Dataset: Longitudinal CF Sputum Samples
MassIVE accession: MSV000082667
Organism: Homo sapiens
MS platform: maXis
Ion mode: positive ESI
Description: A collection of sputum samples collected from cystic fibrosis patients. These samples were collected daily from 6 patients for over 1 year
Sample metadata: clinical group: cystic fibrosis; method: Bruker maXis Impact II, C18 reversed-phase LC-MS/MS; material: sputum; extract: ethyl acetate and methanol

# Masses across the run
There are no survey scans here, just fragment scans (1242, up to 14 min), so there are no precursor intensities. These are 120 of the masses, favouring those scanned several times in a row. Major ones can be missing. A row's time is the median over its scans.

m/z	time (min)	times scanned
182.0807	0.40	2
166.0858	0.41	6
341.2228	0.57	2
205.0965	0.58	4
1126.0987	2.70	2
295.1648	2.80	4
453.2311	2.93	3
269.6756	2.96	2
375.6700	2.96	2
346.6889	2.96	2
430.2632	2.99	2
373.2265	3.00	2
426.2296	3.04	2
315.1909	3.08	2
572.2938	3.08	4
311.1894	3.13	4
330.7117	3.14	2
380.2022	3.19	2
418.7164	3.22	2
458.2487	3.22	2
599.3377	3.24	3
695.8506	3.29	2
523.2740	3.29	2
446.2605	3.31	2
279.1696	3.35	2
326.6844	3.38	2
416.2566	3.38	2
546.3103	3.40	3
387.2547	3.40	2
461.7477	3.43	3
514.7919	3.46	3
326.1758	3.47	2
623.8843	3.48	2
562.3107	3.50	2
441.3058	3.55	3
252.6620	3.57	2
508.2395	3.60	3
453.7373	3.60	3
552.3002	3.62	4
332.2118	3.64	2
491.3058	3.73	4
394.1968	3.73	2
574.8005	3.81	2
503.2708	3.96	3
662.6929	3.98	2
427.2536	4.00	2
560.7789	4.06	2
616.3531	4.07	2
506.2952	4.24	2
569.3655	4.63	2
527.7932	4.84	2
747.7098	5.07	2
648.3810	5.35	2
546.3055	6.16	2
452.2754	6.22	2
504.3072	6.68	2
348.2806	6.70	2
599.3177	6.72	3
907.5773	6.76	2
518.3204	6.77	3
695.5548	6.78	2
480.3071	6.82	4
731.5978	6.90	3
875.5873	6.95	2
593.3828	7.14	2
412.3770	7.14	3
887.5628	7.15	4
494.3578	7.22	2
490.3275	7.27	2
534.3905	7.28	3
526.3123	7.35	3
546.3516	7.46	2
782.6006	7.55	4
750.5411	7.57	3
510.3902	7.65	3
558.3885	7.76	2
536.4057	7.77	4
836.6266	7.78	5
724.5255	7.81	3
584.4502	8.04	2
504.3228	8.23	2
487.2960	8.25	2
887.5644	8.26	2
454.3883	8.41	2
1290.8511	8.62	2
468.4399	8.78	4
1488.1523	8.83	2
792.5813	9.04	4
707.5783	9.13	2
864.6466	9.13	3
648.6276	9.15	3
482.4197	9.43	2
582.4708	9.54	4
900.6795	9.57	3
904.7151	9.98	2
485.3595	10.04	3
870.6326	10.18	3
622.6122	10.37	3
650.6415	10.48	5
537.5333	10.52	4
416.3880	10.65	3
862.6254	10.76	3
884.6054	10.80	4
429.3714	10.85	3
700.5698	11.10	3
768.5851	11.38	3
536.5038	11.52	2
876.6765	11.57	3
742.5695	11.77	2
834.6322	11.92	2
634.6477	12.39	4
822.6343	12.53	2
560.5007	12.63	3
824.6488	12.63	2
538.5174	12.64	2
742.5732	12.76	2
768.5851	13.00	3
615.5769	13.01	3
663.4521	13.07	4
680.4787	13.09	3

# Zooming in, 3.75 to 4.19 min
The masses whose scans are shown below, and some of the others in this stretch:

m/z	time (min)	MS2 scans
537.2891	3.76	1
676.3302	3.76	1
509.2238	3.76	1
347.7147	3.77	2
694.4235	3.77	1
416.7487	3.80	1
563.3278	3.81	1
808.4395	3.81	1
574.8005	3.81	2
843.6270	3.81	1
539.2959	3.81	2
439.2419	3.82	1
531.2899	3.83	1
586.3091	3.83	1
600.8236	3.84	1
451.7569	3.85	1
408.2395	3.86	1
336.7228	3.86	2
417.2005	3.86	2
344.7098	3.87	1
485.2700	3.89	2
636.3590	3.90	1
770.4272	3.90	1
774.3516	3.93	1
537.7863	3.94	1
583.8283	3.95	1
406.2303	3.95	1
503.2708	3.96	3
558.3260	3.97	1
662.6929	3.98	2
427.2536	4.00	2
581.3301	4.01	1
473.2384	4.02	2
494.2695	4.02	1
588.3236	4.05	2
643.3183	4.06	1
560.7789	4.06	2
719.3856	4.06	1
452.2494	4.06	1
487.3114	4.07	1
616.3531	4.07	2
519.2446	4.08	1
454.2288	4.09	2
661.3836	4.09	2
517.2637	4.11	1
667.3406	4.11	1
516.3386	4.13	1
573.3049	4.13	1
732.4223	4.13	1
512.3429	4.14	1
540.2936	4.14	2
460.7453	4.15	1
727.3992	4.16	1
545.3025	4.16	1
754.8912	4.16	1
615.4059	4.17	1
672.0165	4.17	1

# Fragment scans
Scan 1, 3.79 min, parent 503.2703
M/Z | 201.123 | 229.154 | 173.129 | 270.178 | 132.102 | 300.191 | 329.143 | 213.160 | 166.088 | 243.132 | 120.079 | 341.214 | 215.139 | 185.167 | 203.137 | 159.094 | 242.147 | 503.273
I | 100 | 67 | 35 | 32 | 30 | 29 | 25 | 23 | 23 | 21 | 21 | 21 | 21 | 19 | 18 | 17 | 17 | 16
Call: Mass differences fit C8H13NO5 to 300.191. Low-mass fragments fit 132.102 C6H14NO2+.

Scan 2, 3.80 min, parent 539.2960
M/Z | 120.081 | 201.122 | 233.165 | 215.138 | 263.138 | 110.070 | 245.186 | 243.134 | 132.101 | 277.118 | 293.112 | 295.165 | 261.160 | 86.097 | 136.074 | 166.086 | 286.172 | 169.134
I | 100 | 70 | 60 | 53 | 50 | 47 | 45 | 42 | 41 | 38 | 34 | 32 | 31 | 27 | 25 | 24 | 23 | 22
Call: Low-mass fragments fit 166.086 C9H12NO2+, 120.081 C8H10N+, 86.097 C5H12N+. Often a marker: 120.081 (phenylalanine immonium), 86.097 (leucine or isoleucine immonium); isomers are possible.

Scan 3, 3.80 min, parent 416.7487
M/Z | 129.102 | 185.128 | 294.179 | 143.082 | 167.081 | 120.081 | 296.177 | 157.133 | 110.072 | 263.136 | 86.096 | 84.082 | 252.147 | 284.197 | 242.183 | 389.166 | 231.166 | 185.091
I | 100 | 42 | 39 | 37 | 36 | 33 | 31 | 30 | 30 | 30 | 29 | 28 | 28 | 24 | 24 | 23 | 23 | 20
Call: Low-mass fragments fit 167.081 C8H11N2O2+, 157.133 C8H17N2O+, 129.102 C6H13N2O+, 86.096 C5H12N+. Often a marker: 86.096 (leucine or isoleucine immonium); isomers are possible.

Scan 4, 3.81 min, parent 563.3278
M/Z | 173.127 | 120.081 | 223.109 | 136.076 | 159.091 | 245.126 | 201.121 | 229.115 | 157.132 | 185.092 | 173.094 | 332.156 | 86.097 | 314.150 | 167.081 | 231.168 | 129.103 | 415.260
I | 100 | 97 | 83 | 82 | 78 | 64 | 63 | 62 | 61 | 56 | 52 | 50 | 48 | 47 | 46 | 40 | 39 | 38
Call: Low-mass fragments fit 159.091 C10H11N2+, 136.076 C8H10NO+, 120.081 C8H10N+. Often a marker: 159.091 (tryptophan immonium), 136.076 (tyrosine immonium), 120.081 (phenylalanine immonium); isomers are possible.

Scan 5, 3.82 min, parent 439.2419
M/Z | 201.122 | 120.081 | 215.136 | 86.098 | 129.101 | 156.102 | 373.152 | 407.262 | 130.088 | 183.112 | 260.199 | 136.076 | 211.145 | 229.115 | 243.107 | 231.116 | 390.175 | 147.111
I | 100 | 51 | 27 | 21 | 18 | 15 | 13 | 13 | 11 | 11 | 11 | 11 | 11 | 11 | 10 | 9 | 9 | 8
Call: Ion formula probably C22H35N2O7+. This scan alone may not settle the call.
Peak formulas, by exact mass:
120.081 C8H10N+
129.101 C6H13N2O+
136.076 C8H10NO+
156.102 C8H14NO2+
183.112 C9H15N2O2+
201.122 C9H17N2O3+
231.116 C18H15+
260.199 C17H26NO+

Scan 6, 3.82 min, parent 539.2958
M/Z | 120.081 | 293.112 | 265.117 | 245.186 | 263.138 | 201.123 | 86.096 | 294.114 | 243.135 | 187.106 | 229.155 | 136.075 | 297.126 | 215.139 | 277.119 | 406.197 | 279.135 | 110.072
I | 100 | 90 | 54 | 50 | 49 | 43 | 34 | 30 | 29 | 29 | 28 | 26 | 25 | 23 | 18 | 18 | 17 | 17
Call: Low-mass fragments fit 136.075 C8H10NO+, 86.096 C5H12N+. Often a marker: 136.075 (tyrosine immonium), 86.096 (leucine or isoleucine immonium); isomers are possible.

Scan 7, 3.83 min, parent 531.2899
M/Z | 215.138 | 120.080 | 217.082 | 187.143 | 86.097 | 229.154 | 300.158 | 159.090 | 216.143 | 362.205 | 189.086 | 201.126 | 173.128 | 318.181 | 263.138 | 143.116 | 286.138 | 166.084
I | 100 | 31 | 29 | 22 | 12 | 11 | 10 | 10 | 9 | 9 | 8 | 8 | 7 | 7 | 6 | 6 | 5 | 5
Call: Low-mass fragments fit 173.128 C8H17N2O2+, 120.080 C8H10N+. Often a marker: 120.080 (phenylalanine immonium); isomers are possible.

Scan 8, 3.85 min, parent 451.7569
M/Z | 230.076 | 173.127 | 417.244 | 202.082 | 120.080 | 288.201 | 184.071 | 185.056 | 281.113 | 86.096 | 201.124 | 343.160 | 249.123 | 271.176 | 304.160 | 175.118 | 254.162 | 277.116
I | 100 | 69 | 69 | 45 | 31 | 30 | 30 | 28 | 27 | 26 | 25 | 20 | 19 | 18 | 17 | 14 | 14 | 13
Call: Low-mass fragments fit 120.080 C8H10N+, 86.096 C5H12N+. Often a marker: 120.080 (phenylalanine immonium); isomers are possible.

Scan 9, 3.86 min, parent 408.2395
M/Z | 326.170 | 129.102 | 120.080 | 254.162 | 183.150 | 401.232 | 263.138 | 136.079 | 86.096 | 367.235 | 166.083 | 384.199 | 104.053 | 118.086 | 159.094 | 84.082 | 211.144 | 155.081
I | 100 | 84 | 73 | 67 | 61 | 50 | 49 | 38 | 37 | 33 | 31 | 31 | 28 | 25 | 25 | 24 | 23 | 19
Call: Low-mass fragments fit 155.081 C7H11N2O2+, 129.102 C6H13N2O+, 120.080 C8H10N+, 118.086 C5H12NO2+, 86.096 C5H12N+. Often a marker: 120.080 (phenylalanine immonium), 86.096 (leucine or isoleucine immonium); isomers are possible.

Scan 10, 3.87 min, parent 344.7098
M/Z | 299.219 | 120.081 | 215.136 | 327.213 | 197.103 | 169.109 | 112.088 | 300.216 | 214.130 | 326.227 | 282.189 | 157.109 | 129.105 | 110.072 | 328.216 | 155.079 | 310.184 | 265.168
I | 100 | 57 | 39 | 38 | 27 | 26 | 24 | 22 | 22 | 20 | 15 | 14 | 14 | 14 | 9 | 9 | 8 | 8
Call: Not annotated.

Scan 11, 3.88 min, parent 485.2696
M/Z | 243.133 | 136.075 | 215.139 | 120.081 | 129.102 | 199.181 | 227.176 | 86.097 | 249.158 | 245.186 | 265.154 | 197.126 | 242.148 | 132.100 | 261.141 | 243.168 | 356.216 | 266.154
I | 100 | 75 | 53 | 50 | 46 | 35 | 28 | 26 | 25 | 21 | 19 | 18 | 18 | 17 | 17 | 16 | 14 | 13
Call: Low-mass fragments fit 136.075 C8H10NO+, 129.102 C6H13N2O+. Often a marker: 136.075 (tyrosine immonium); isomers are possible.

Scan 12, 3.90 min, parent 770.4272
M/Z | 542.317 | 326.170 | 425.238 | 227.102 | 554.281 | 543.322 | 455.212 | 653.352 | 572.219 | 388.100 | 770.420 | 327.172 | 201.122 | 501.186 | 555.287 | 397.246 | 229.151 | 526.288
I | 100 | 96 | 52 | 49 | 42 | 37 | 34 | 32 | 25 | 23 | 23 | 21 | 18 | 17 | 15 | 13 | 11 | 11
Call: Ion C35H60N7O12+, likely [M+H]+ of C35H59N7O12; structure open.
Peak formulas, by exact mass:
201.122 C9H17N2O3+
227.102 C10H15N2O4+
526.288 C26H42N2O9+•
554.281 C25H40N5O9+
572.219 C23H34N5O12+
770.420 C35H60N7O12+ (precursor)

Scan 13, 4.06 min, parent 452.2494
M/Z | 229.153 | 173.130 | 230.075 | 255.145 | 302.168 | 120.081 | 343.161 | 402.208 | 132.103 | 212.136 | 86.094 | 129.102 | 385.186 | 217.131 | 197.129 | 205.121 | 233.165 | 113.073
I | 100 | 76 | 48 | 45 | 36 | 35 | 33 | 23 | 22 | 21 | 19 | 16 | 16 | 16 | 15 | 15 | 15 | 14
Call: Ion formula probably C20H38NO10+. The call may need more than this one scan. Some main peaks are unassigned, so the spectrum may be mixed.

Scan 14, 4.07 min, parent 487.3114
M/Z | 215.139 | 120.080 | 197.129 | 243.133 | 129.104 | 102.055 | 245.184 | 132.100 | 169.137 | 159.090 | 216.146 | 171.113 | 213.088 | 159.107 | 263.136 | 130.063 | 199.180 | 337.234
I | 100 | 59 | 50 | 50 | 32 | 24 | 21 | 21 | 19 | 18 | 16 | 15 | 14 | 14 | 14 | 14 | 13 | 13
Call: Ion formula probably C23H43N4O7+.
Peak formulas, by exact mass:
102.055 C4H8NO2+
120.080 C8H10N+
171.113 C8H15N2O2+
197.129 C10H17N2O2+
199.180 C11H23N2O+
243.133 C11H19N2O4+
337.234 C18H31N3O3+•

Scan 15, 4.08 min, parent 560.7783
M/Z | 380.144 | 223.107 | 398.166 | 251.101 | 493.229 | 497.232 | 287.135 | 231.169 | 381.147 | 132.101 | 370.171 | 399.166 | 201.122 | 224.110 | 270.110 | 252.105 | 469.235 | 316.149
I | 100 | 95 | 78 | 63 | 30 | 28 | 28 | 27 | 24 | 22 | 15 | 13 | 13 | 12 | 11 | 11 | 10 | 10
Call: Low-mass fragments fit 132.101 C6H14NO2+.

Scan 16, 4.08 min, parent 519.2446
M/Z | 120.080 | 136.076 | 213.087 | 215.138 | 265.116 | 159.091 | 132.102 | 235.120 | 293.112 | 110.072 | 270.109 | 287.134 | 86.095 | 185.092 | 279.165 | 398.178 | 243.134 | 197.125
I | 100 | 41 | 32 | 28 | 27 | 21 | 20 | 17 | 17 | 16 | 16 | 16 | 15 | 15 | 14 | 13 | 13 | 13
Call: Low-mass fragments fit 159.091 C10H11N2+, 132.102 C6H14NO2+, 120.080 C8H10N+, 86.095 C5H12N+. Often a marker: 159.091 (tryptophan immonium), 120.080 (phenylalanine immonium), 86.095 (leucine or isoleucine immonium); isomers are possible.

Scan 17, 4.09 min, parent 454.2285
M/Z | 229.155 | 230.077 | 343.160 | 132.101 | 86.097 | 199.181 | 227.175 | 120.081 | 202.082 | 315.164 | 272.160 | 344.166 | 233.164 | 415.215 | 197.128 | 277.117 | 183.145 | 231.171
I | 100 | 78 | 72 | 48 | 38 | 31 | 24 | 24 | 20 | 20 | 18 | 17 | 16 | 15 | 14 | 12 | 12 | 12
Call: Low-mass fragments fit 132.101 C6H14NO2+, 120.081 C8H10N+. Often a marker: 120.081 (phenylalanine immonium); isomers are possible.

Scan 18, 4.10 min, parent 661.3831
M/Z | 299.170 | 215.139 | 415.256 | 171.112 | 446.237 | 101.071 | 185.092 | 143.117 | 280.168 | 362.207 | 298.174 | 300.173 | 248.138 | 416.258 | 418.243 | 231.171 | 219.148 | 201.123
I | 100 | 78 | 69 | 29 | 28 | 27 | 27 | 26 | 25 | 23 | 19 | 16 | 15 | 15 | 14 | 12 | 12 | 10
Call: Low-mass fragments fit 101.071 C4H9N2O+.

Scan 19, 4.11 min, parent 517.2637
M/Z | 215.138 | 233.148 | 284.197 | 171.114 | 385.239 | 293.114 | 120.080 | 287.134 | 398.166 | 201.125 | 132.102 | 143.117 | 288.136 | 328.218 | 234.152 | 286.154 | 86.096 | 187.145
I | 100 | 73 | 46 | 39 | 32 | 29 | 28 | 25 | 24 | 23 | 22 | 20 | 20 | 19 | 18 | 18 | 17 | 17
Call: Low-mass fragments fit 132.102 C6H14NO2+, 120.080 C8H10N+, 86.096 C5H12N+. Often a marker: 120.080 (phenylalanine immonium), 86.096 (leucine or isoleucine immonium); isomers are possible.

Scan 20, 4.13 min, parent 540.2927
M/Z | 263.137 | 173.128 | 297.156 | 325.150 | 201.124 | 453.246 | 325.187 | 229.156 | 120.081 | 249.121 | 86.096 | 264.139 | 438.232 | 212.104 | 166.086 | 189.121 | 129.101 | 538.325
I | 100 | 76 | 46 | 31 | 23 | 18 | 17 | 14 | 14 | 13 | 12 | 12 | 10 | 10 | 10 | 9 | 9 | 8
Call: Low-mass fragments fit 173.128 C8H17N2O2+, 86.096 C5H12N+.

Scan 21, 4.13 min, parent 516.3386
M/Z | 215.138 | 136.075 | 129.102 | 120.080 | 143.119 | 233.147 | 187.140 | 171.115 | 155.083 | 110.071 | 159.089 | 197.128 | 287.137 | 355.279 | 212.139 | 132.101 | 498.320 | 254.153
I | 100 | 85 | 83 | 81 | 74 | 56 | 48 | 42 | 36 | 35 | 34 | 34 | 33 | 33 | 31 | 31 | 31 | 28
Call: Ion formula probably C24H46N5O7+. This scan alone may not settle the call.
Peak formulas, by exact mass:
110.071 C5H8N3+
120.080 C8H10N+
129.102 C6H13N2O+
132.101 C6H14NO2+
136.075 C8H10NO+
197.128 C10H17N2O2+
212.139 C10H18N3O2+
215.138 C10H19N2O3+
254.153 C17H20NO+

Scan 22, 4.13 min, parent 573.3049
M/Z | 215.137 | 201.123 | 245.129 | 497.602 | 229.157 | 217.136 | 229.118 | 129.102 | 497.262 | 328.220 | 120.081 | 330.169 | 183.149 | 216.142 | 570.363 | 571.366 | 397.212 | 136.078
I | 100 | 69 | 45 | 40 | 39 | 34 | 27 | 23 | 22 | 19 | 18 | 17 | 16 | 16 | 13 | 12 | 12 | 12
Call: Low-mass fragments fit 129.102 C6H13N2O+, 120.081 C8H10N+. Often a marker: 120.081 (phenylalanine immonium); isomers are possible.

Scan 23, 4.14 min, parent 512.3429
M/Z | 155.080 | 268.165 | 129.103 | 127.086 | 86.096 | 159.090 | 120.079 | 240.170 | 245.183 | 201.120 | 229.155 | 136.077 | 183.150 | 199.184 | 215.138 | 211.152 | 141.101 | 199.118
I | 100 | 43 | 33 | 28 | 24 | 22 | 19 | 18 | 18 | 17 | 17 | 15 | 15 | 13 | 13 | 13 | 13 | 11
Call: Ion formula probably C25H46N5O6+.
Structure candidates for C25H45N5O6 [M+H]+, most likely first:
CCC(C)C(NC(=O)C(NC(=O)C(CC(C)C)NC(=O)C1CCCN1C(=O)CN)C(C)CC)C(=O)O (in silico), p=10%
CCC(C)C(NC(=O)C(CC(C)C)NC(=O)CNC(=O)C1CCCN1C(=O)C(N)CC(C)C)C(=O)O (in silico), p=3%
not listed, p=87%
Peak formulas, by exact mass:
86.096 C5H12N+
127.086 C6H11N2O+
129.103 C6H13N2O+
141.101 C7H13N2O+
155.080 C7H11N2O2+
199.118 C8H15N4O2+
215.138 C10H19N2O3+
229.155 C11H21N2O3+
240.170 C12H22N3O2+
268.165 C13H22N3O3+

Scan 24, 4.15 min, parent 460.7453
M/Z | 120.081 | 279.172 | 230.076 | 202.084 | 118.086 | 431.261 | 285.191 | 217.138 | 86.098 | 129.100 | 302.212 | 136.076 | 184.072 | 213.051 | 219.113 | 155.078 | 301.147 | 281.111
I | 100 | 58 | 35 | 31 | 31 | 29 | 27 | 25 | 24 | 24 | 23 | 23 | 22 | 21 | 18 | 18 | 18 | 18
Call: Low-mass fragments fit 136.076 C8H10NO+, 120.081 C8H10N+, 118.086 C5H12NO2+. Often a marker: 136.076 (tyrosine immonium), 120.081 (phenylalanine immonium); isomers are possible.

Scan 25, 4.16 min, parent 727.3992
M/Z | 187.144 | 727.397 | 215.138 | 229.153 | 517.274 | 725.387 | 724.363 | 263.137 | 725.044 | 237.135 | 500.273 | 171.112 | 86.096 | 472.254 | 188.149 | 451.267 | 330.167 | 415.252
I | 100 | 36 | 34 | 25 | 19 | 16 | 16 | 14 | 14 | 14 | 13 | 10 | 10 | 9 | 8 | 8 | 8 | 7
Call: Low-mass fragments fit 171.112 C8H15N2O2+, 86.096 C5H12N+.

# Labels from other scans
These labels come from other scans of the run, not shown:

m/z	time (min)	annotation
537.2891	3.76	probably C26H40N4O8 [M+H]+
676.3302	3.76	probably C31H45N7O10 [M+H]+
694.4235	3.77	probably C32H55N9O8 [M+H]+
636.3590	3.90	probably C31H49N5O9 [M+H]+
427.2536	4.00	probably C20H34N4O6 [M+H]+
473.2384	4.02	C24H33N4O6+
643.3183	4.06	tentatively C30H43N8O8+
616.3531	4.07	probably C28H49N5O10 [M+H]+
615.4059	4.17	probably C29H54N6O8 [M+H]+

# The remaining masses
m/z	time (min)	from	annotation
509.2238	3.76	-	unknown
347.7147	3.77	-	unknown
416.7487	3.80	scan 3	unknown
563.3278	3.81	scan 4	unknown
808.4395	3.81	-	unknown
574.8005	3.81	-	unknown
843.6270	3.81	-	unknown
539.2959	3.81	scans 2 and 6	unknown
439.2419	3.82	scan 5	tentatively C22H35N2O7+
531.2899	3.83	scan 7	unknown
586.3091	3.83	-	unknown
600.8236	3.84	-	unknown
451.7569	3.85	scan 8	unknown
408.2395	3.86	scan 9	unknown
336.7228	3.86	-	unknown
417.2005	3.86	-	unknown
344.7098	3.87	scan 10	unknown
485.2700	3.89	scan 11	unknown
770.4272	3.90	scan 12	probably C35H59N7O12 [M+H]+
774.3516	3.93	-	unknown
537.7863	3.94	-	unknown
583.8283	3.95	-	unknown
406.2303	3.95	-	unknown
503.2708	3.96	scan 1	unknown
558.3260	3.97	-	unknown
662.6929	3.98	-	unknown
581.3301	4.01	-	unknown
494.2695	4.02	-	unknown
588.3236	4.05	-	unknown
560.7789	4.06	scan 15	unknown
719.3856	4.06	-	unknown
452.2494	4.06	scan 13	tentatively C20H38NO10+ (the spectrum may be mixed)
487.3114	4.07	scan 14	tentatively C23H43N4O7+
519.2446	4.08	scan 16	unknown
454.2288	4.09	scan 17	unknown
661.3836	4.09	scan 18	unknown
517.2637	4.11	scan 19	unknown
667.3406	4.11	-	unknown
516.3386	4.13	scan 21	tentatively C24H46N5O7+
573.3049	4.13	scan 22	unknown
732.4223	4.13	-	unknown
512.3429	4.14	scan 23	tentatively C25H46N5O6+
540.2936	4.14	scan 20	unknown
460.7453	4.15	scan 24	unknown
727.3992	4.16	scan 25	unknown
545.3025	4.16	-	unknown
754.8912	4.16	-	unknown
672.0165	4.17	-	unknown